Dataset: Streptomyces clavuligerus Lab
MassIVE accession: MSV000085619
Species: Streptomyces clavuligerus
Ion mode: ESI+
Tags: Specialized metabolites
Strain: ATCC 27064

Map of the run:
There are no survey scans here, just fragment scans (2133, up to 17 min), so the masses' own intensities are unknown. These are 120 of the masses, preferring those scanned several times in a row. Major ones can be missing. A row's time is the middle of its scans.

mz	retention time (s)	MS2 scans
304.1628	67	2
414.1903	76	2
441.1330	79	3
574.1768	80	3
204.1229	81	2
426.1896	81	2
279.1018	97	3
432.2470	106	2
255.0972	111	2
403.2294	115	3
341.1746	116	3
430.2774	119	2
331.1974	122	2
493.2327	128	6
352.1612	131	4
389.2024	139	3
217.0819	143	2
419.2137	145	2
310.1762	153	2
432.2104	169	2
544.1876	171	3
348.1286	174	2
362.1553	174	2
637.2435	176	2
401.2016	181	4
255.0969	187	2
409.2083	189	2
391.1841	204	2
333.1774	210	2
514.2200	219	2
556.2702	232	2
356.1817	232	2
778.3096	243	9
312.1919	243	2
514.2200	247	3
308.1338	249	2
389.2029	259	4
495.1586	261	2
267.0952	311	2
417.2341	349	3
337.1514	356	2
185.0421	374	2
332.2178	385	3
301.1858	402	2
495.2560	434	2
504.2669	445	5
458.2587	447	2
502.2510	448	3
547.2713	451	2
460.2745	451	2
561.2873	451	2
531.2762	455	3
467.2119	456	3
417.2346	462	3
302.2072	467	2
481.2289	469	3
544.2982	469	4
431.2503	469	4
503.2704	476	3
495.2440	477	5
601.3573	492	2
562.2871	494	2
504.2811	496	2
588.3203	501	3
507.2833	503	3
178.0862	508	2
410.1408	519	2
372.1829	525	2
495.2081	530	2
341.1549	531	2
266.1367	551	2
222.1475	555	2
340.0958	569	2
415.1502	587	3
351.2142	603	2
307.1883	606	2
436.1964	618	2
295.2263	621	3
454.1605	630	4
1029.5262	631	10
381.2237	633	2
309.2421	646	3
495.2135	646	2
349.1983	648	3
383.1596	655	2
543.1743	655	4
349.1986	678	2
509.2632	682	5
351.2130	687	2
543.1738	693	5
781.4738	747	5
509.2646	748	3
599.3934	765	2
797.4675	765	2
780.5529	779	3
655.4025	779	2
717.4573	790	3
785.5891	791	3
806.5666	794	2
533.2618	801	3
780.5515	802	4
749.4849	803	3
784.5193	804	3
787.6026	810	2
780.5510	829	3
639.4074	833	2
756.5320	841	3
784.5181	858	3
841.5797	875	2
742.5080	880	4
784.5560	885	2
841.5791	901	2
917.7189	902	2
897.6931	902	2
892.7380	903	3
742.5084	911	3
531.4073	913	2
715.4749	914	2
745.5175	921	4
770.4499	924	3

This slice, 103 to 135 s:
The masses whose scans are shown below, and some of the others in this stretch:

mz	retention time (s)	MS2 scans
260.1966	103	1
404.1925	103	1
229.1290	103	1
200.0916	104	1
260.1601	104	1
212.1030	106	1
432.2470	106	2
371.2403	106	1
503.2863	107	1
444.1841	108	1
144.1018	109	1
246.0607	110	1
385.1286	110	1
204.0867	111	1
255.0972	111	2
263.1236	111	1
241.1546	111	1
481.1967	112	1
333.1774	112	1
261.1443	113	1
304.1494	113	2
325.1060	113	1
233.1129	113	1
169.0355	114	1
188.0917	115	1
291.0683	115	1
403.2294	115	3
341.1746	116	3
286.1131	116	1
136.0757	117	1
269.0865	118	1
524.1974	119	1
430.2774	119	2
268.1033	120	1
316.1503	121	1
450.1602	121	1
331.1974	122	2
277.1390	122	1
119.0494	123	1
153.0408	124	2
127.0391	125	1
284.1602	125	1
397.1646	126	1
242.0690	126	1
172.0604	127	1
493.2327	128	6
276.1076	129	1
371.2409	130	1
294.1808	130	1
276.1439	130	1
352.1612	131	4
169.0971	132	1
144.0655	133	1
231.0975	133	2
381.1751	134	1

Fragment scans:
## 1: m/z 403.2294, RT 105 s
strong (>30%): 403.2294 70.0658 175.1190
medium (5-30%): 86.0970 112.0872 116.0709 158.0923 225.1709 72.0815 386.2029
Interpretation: Tentatively aspartylleucylarginine, CC(C)CC(NC(=O)C(N)CC(=O)O)C(=O)NC(CCCN=C(N)N)C(=O)O or a related isomer (C16H30N6O6, [M+H]+). (p = 0.52). Class: Polypeptides.
Peak assignments:
- 70.0658 = C4H8N+
- 72.0815 = C4H10N+
- 86.0970 = C5H12N+
- 112.0872 = C5H10N3+
- 116.0709 = C5H10NO2+
- 158.0923 = C6H12N3O2+
- 175.1190 = C6H15N4O2+
- 225.1709 = C11H21N4O+
- 403.2294 = precursor
Possible structures for C16H30N6O6 [M+H]+ (probability):
- aspartylleucylarginine, CC(C)CC(NC(=O)C(N)CC(=O)O)C(=O)NC(CCCN=C(N)N)C(=O)O: 0.29
- Asp-Ile-Arg, CCC(C)C(NC(=O)C(N)CC(=O)O)C(=O)NC(CCCN=C(N)N)C(=O)O: 0.10
- not listed: 0.61

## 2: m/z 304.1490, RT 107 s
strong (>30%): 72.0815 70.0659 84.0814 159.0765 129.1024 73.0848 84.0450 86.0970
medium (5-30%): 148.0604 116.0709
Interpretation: Tentative composition C12H22N3O6+. This scan alone may not settle the call. (p = 0.62).
Peak assignments:
- 70.0659 = C4H8N+
- 72.0815 = C4H10N+
- 84.0450 = C4H6NO+
- 84.0814 = C5H10N+
- 86.0970 = C5H12N+
- 116.0709 = C5H10NO2+
- 129.1024 = C6H13N2O+
- 148.0604 = C5H10NO4+
- 159.0765 = C6H11N2O3+
Possible structures for C12H21N3O6 [M+H]+ (probability):
- Val-Asp-Ala, CC(NC(=O)C(CC(=O)O)NC(=O)C(N)C(C)C)C(=O)O: 0.19
- not listed: 0.81

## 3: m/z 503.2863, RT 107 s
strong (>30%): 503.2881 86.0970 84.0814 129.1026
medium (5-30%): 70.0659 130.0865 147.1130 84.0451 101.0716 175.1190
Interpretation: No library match. Tentative formulas, best first: C26H39N4O6+, score 0.38. By mass alone: 147.1130 C6H15N2O2+, 130.0865 C6H12NO2+, 129.1026 C6H13N2O+, 101.0716 C4H9N2O+, 86.0970 C5H12N+, 84.0814 C5H10N+. Possible markers: 86.0970 (leucine or isoleucine immonium), 84.0814 (lysine or pipecolate immonium).

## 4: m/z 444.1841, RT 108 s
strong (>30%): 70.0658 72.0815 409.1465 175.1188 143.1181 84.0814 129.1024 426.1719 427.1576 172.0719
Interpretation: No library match. No formula scored well. Precursor loses NH3 to 427.1576. By mass alone: 172.0719 C6H10N3O3+, 143.1181 C7H15N2O+, 129.1024 C6H13N2O+, 84.0814 C5H10N+. Possible markers: 84.0814 (lysine or pipecolate immonium).

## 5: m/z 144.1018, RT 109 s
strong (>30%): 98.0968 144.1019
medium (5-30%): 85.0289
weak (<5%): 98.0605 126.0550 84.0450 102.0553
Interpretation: The ion is C7H14NO2+. (p = 1.00).
Peak assignments:
- 85.0289 = C4H5O2+
- 98.0605 = C5H8NO+
- 98.0968 = C6H12N+
- 144.1019 = precursor

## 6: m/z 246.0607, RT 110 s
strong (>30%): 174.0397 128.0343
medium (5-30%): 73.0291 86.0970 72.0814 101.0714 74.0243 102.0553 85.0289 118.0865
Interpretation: The ion is C9H12NO7+. (p = 0.99).
Peak assignments:
- 73.0291 = C3H5O2+
- 74.0243 = C2H4NO2+
- 85.0289 = C4H5O2+
- 102.0553 = C4H8NO2+
- 128.0343 = C5H6NO3+
- 174.0397 = C6H8NO5+

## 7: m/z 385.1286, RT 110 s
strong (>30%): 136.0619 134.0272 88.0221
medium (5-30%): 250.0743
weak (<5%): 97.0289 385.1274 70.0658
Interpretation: [M+H]+, C14H20N6O5S, Nc1ncnc2c1ncn2C1OC(CSCCC(N)C(=O)O)C(O)C1O, S-adenosylhomocysteine [level 2].
Peak assignments:
- 88.0221 = C3H6NS+
- 97.0289 = C5H5O2+
- 134.0272 = C4H8NO2S+ (piece *SCCC(N)C(=O)O)
- 136.0619 = C5H6N5+ protonated adenine
- 250.0743 = C9H16NO5S+ (piece *C1OC(CSCCC(N)C(=O)O)C(O)C1O)
- 385.1274 = precursor

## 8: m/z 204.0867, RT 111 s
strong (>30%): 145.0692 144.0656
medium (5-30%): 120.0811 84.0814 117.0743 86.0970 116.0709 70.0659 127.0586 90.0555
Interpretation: Ion C8H14NO5+, likely [M+H]+ of C8H13NO5; structure open. Some main peaks are unassigned, so the spectrum may be mixed.

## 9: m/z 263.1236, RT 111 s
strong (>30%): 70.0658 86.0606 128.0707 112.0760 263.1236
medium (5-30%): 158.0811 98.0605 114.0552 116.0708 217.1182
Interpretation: Ion C10H19N2O6+, likely [M+H]+ of C10H18N2O6; structure open. (p = 0.99).
Peak assignments:
- 70.0658 = C4H8N+
- 86.0606 = C4H8NO+
- 98.0605 = C5H8NO+
- 112.0760 = C6H10NO+
- 114.0552 = C5H8NO2+
- 116.0708 = C5H10NO2+
- 128.0707 = C6H10NO2+
- 158.0811 = C7H12NO3+
- 217.1182 = C9H17N2O4+
- 263.1236 = precursor

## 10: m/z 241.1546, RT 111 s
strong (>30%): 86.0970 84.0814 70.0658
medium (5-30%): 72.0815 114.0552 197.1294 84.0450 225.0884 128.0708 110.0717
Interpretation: The ion is C12H21N2O3+. (p = 0.91).
Peak assignments:
- 70.0658 = C4H8N+
- 72.0815 = C4H10N+
- 84.0450 = C4H6NO+
- 84.0814 = C5H10N+
- 86.0970 = C5H12N+
- 114.0552 = C5H8NO2+
- 128.0708 = C6H10NO2+
- 197.1294 = C10H17N2O2+

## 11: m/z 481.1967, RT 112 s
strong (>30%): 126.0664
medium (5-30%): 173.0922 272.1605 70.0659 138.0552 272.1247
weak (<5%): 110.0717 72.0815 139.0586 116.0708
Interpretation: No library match. No formula scored well. By mass alone: 173.0922 C7H13N2O3+, 138.0552 C7H8NO2+, 126.0664 C5H8N3O+.

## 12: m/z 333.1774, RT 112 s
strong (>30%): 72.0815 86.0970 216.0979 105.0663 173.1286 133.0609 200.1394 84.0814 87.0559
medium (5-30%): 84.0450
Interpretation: Ion C13H25N4O6+, likely [M+H]+ of C13H24N4O6; structure open. (p = 0.98).
Peak assignments:
- 72.0815 = C4H10N+
- 84.0450 = C4H6NO+
- 84.0814 = C5H10N+
- 86.0970 = C5H12N+
- 87.0559 = C3H7N2O+
- 105.0663 = C3H9N2O2+
- 133.0609 = C4H9N2O3+
- 173.1286 = C8H17N2O2+
- 200.1394 = C9H18N3O2+
- 216.0979 = C8H14N3O4+

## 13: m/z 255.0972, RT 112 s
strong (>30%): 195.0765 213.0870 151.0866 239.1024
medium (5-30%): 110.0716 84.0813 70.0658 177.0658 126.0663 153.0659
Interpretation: Tentative composition C11H15N2O5+. (p = 0.86).
Peak assignments:
- 70.0658 = C4H8N+
- 84.0813 = C5H10N+
- 151.0866 = C8H11N2O+
- 153.0659 = C7H9N2O2+
- 177.0658 = C9H9N2O2+
- 195.0765 = C9H11N2O3+
- 213.0870 = C9H13N2O4+

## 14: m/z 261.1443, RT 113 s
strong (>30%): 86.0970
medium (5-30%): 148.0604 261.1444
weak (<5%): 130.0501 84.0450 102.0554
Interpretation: Likely Leu-Glu, CC(C)CC(N)C(=O)NC(CCC(=O)O)C(=O)O or a close isomer (C11H20N2O5, [M+H]+). (p = 0.88).
Peak assignments:
- 86.0970 = C5H12N+
- 148.0604 = C5H10NO4+
- 261.1444 = precursor

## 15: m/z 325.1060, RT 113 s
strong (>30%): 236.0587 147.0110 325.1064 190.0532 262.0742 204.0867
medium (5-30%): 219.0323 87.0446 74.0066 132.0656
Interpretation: Ion C11H21N2O7S+, likely [M+H]+ of C11H20N2O7S; structure open. (p = 0.94). Class: Carboxylic acids and derivatives.
Peak assignments:
- 74.0066 = C2H4NS+
- 87.0446 = C4H7O2+
- 132.0656 = C5H10NO3+
- 147.0110 = C5H7O3S+
- 190.0532 = C7H12NO3S+
- 204.0867 = C8H14NO5+
- 219.0323 = C8H11O5S+
- 236.0587 = C8H14NO5S+
- 262.0742 = C10H16NO5S+
- 325.1064 = precursor

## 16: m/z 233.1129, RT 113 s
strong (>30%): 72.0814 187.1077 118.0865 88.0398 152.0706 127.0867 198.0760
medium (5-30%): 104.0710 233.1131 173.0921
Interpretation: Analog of aspartylleucine (CC(C)CC(NC(=O)C(N)CC(=O)O)C(=O)O); mass difference -14.0157, -CH2. So [M+H]+ of C9H16N2O5. Treat the relationship as a lead only.
Peak assignments:
- 72.0814 = C4H10N+
- 88.0398 = C3H6NO2+
- 118.0865 = C5H12NO2+
- 127.0867 = C6H11N2O+
- 152.0706 = C8H10NO2+
- 173.0921 = C7H13N2O3+
- 187.1077 = C8H15N2O3+
- 198.0760 = C9H12NO4+
- 233.1131 = precursor

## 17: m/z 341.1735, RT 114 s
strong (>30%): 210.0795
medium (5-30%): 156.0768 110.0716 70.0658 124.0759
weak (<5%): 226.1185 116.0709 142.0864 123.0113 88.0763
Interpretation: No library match. No formula scored well. By mass alone: 156.0768 C6H10N3O2+, 124.0759 C7H10NO+, 110.0716 C5H8N3+.

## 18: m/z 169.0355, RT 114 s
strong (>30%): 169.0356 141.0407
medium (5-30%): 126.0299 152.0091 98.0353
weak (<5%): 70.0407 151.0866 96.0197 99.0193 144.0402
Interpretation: Level 2: Uric acid | C5H4N4O3 | [M+H]+ | O=c1[nH]c(=O)c2[nH]c(=O)[nH]c2[nH]1.
Peak assignments:
- 96.0197 = C3H2N3O+
- 98.0353 = C3H4N3O+
- 126.0299 = C4H4N3O2+
- 141.0407 = C4H5N4O2+
- 169.0356 = precursor

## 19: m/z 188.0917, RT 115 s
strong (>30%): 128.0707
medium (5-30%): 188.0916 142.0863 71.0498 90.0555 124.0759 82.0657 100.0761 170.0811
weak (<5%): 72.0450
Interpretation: Ion C8H14NO4+, likely [M+H]+ of C8H13NO4; structure open. (p = 0.75).
Peak assignments:
- 71.0498 = C4H7O+
- 72.0450 = C3H6NO+
- 82.0657 = C5H8N+
- 90.0555 = C3H8NO2+
- 100.0761 = C5H10NO+
- 124.0759 = C7H10NO+
- 128.0707 = C6H10NO2+
- 142.0863 = C7H12NO2+
- 170.0811 = C8H12NO3+
- 188.0916 = precursor

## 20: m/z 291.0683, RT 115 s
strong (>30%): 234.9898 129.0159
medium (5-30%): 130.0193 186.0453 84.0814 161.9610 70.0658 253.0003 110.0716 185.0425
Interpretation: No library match. No formula scored well. Precursor loses C6H10O5 to 129.0159. By mass alone: 84.0814 C5H10N+.

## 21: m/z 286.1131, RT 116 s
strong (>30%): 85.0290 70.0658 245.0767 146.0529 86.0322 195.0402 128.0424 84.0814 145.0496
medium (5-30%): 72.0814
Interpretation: Tentative composition C9H20NO9+. This ion alone may not settle the call. (p = 0.89).
Peak assignments:
- 85.0290 = C4H5O2+
- 145.0496 = C6H9O4+

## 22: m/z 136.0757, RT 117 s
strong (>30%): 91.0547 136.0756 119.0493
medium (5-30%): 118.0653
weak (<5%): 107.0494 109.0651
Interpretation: The ion is C8H10NO+. (p = 1.00).
Peak assignments:
- 91.0547 = C7H7+
- 118.0653 = C8H8N+
- 119.0493 = C8H7O+
- 136.0756 = precursor

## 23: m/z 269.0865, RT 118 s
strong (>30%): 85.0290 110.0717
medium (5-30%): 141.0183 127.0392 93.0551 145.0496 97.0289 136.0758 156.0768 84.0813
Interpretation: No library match. No formula scored well. Precursor loses C6H8O6 to 93.0551. By mass alone: 156.0768 C6H10N3O2+, 145.0496 C6H9O4+, 110.0717 C5H8N3+, 97.0289 C5H5O2+, 93.0551 C3H9O3+, 85.0290 C4H5O2+. Possible markers: 110.0717 (histidine immonium).

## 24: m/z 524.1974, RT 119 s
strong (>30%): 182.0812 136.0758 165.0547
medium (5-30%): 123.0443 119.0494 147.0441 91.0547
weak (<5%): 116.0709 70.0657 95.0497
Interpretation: Precursor ion composition C21H34NO14+; no structure assigned.
Peak assignments:
- 91.0547 = C7H7+
- 119.0494 = C8H7O+
- 123.0443 = C7H7O2+
- 147.0441 = C9H7O2+
- 165.0547 = C9H9O3+
- 182.0812 = C9H12NO3+

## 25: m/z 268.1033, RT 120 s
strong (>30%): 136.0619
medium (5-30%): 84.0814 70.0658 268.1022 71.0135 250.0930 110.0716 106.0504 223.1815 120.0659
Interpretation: Tentative composition C10H14N5O4+. (p = 0.86).
Peak assignments:
- 70.0658 = C4H8N+
- 71.0135 = C3H3O2+
- 84.0814 = C5H10N+
- 106.0504 = C3H8NO3+
- 110.0716 = C5H8N3+
- 120.0659 = C4H10NO3+
- 136.0619 = C5H6N5+
- 268.1022 = precursor

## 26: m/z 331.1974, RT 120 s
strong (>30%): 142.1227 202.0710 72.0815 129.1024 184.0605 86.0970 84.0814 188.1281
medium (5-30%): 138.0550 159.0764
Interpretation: Tentative composition C14H27N4O5+. (p = 0.63).
Peak assignments:
- 72.0815 = C4H10N+
- 84.0814 = C5H10N+
- 86.0970 = C5H12N+
- 129.1024 = C6H13N2O+
- 138.0550 = C7H8NO2+
- 142.1227 = C8H16NO+
- 159.0764 = C6H11N2O3+
- 184.0605 = C8H10NO4+
- 188.1281 = C9H18NO3+
- 202.0710 = C8H12NO5+

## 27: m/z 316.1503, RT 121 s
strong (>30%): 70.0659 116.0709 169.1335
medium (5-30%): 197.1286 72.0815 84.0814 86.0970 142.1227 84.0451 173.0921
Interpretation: Ion C13H22N3O6+, likely [M+H]+ of C13H21N3O6; structure open. (p = 0.99).
Peak assignments:
- 70.0659 = C4H8N+
- 72.0815 = C4H10N+
- 84.0451 = C4H6NO+
- 84.0814 = C5H10N+
- 86.0970 = C5H12N+
- 116.0709 = C5H10NO2+
- 142.1227 = C8H16NO+
- 169.1335 = C9H17N2O+
- 173.0921 = C7H13N2O3+
- 197.1286 = C10H17N2O2+

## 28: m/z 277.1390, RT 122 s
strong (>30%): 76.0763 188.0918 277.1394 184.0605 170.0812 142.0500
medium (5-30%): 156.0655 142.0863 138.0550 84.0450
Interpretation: Ion C11H21N2O6+, likely [M+H]+ of C11H20N2O6; structure open. (p = 0.97). Class: Carboxylic acids and derivatives.
Peak assignments:
- 76.0763 = C3H10NO+
- 84.0450 = C4H6NO+
- 138.0550 = C7H8NO2+
- 142.0500 = C6H8NO3+
- 142.0863 = C7H12NO2+
- 156.0655 = C7H10NO3+
- 170.0812 = C8H12NO3+
- 184.0605 = C8H10NO4+
- 188.0918 = C8H14NO4+
- 277.1394 = precursor

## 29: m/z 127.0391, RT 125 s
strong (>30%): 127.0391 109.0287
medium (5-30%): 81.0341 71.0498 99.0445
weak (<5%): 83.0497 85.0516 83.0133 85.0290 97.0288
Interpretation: Level 3: related to the [M+H]+ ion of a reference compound, Cc1cc(O)c(C)o1, with +O -H2 (+13.9793 Da). That gives C6H6O3 ([M+H]+). Likely change: CH2 oxidized to a carbonyl. The scaffold is a hypothesis.
Peak assignments:
- 71.0498 = C4H7O+
- 81.0341 = C5H5O+
- 83.0133 = C4H3O2+
- 85.0290 = C4H5O2+
- 99.0445 = C5H7O2+
- 109.0287 = C6H5O2+
- 127.0391 = precursor

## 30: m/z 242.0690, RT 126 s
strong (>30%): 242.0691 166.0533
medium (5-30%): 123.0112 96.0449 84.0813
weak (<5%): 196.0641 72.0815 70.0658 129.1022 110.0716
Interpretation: Ion C7H16NO6S+, likely [M+H]+ of C7H15NO6S; structure open. (p = 0.93). Class: Organic sulfonic acids and derivatives.
Peak assignments:
- 84.0813 = C5H10N+
- 96.0449 = C5H6NO+
- 123.0112 = C3H7O3S+
- 166.0533 = C5H12NO3S+
- 196.0641 = C6H14NO4S+
- 242.0691 = precursor

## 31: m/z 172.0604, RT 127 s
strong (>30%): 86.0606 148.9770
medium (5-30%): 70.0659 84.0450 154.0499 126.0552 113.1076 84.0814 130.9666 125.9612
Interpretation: The ion is C7H10NO4+. (p = 0.99).
Peak assignments:
- 70.0659 = C4H8N+
- 84.0450 = C4H6NO+
- 84.0814 = C5H10N+
- 86.0606 = C4H8NO+
- 126.0552 = C6H8NO2+
- 154.0499 = C7H8NO3+

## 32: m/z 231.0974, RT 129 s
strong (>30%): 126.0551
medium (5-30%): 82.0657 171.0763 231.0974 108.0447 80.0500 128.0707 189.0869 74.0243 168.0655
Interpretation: Ion C9H15N2O5+, likely [M+H]+ of C9H14N2O5; structure open. (p = 0.86).
Peak assignments:
- 74.0243 = C2H4NO2+
- 80.0500 = C5H6N+
- 82.0657 = C5H8N+
- 108.0447 = C6H6NO+
- 126.0551 = C6H8NO2+
- 128.0707 = C6H10NO2+
- 168.0655 = C8H10NO3+
- 171.0763 = C7H11N2O3+
- 189.0869 = C7H13N2O4+
- 231.0974 = precursor

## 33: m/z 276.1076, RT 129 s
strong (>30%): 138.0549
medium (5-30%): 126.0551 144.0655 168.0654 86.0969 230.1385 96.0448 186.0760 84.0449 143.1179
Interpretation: The ion is C11H18NO7+. (p = 1.00). Class: Organooxygen compounds.
Peak assignments:
- 84.0449 = C4H6NO+
- 86.0969 = C5H12N+
- 96.0448 = C5H6NO+
- 126.0551 = C6H8NO2+
- 138.0549 = C7H8NO2+
- 144.0655 = C6H10NO3+
- 168.0654 = C8H10NO3+
- 186.0760 = C8H12NO4+

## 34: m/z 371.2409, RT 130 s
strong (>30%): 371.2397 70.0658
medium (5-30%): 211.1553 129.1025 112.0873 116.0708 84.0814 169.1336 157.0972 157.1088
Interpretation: Ion C16H31N6O4+, likely [M+H]+ of C16H30N6O4; structure open. (p = 0.99). Class: Carboxylic acids and derivatives.
Peak assignments:
- 70.0658 = C4H8N+
- 84.0814 = C5H10N+
- 112.0873 = C5H10N3+
- 116.0708 = C5H10NO2+
- 129.1025 = C6H13N2O+
- 157.0972 = C7H13N2O2+
- 157.1088 = C6H13N4O+
- 169.1336 = C9H17N2O+
- 211.1553 = C10H19N4O+
- 371.2397 = precursor
Possible structures for C16H30N6O4 [M+H]+ (probability):
- Arg-Val-Pro, CC(C)C(NC(=O)C(N)CCCN=C(N)N)C(=O)N1CCCC1C(=O)O: 0.56
- not listed: 0.44

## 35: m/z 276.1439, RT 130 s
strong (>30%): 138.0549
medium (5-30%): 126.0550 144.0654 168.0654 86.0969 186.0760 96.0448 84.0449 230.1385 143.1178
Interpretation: The ion is C12H22NO6+. (p = 1.00).
Peak assignments:
- 84.0449 = C4H6NO+
- 86.0969 = C5H12N+
- 96.0448 = C5H6NO+
- 126.0550 = C6H8NO2+
- 138.0549 = C7H8NO2+
- 144.0654 = C6H10NO3+
- 186.0760 = C8H12NO4+
- 230.1385 = C11H20NO4+
Possible structures (probability):
- CC(=O)NC1C(OC2CCC2)OC(CO)C(O)C1O as [M+H]+: 0.18
- CC(C)CC(NC(C=O)C(O)C(O)C(O)CO)C(=O)O as [M+H-H2O]+: 0.09
- not listed: 0.73

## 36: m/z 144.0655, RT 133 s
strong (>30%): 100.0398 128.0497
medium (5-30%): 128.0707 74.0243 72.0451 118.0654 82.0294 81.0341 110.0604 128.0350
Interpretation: The ion is C6H10NO3+. (p = 0.96).
Peak assignments:
- 72.0451 = C3H6NO+
- 74.0243 = C2H4NO2+
- 81.0341 = C5H5O+
- 82.0294 = C4H4NO+
- 100.0398 = C4H6NO2+
- 128.0350 = C5H6NO3+

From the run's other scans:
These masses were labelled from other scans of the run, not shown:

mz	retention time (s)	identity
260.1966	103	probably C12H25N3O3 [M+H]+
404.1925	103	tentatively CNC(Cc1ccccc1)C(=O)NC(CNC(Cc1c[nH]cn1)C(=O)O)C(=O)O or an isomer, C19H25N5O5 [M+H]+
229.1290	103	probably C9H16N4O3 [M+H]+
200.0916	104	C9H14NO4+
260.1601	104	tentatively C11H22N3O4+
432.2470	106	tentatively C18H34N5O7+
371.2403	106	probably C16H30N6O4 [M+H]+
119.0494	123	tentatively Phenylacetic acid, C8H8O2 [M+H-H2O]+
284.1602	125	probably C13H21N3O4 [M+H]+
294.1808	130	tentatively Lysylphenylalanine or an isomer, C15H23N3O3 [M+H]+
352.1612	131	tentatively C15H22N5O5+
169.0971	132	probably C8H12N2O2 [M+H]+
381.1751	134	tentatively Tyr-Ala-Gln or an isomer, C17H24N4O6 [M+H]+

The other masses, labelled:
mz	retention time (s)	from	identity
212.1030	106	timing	probably [M+H-NH3]+ of the molecule that gives 229.1290 (C9H16N4O3)
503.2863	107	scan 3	unknown
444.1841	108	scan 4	unknown
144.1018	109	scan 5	C7H14NO2+
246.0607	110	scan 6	C9H12NO7+
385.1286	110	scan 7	putatively S-adenosylhomocysteine, C14H20N6O5S [M+H]+
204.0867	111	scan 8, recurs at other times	probably C8H13NO5 [M+H]+ (the spectrum may be mixed) (perhaps background, or a peak's tail)
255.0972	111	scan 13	tentatively C11H15N2O5+
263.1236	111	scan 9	probably C10H18N2O6 [M+H]+
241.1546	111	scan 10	C12H21N2O3+
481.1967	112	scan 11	unknown
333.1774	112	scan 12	probably C13H24N4O6 [M+H]+
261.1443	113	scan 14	likely Leu-Glu or an isomer, C11H20N2O5 [M+H]+
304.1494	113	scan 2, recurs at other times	tentatively C12H22N3O6+ (perhaps background, or a peak's tail)
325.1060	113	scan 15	probably C11H20N2O7S [M+H]+
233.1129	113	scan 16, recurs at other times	probably C9H16N2O5 [M+H]+ (perhaps background, or a peak's tail)
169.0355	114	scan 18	putatively Uric acid, C5H4N4O3 [M+H]+
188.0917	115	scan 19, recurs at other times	probably C8H13NO4 [M+H]+ (perhaps background, or a peak's tail)
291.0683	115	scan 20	unknown
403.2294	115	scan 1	tentatively aspartylleucylarginine or an isomer, C16H30N6O6 [M+H]+
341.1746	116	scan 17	unknown
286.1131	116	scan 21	tentatively C9H20NO9+
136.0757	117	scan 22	C8H10NO+
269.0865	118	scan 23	unknown
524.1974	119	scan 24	C21H34NO14+
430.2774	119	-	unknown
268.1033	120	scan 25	tentatively C10H14N5O4+
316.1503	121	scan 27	probably C13H21N3O6 [M+H]+
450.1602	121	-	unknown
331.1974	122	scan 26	tentatively C14H27N4O5+
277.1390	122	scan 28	probably C11H20N2O6 [M+H]+
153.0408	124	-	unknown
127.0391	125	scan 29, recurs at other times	probably C6H6O3 [M+H]+ (perhaps background, or a peak's tail)
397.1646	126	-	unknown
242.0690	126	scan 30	probably C7H15NO6S [M+H]+
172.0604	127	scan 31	C7H10NO4+
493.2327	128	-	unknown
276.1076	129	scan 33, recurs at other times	C11H18NO7+ (perhaps background, or a peak's tail)
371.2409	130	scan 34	probably C16H30N6O4 [M+H]+
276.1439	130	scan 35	C12H22NO6+
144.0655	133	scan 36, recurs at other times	C6H10NO3+ (perhaps background, or a peak's tail)
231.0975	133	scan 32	probably C9H14N2O5 [M+H]+

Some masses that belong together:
- At 103 s, 2 masses probably come from one molecule, C9H16N4O3: 229.1290 [M+H]+ and 212.1030 [M+H-NH3]+.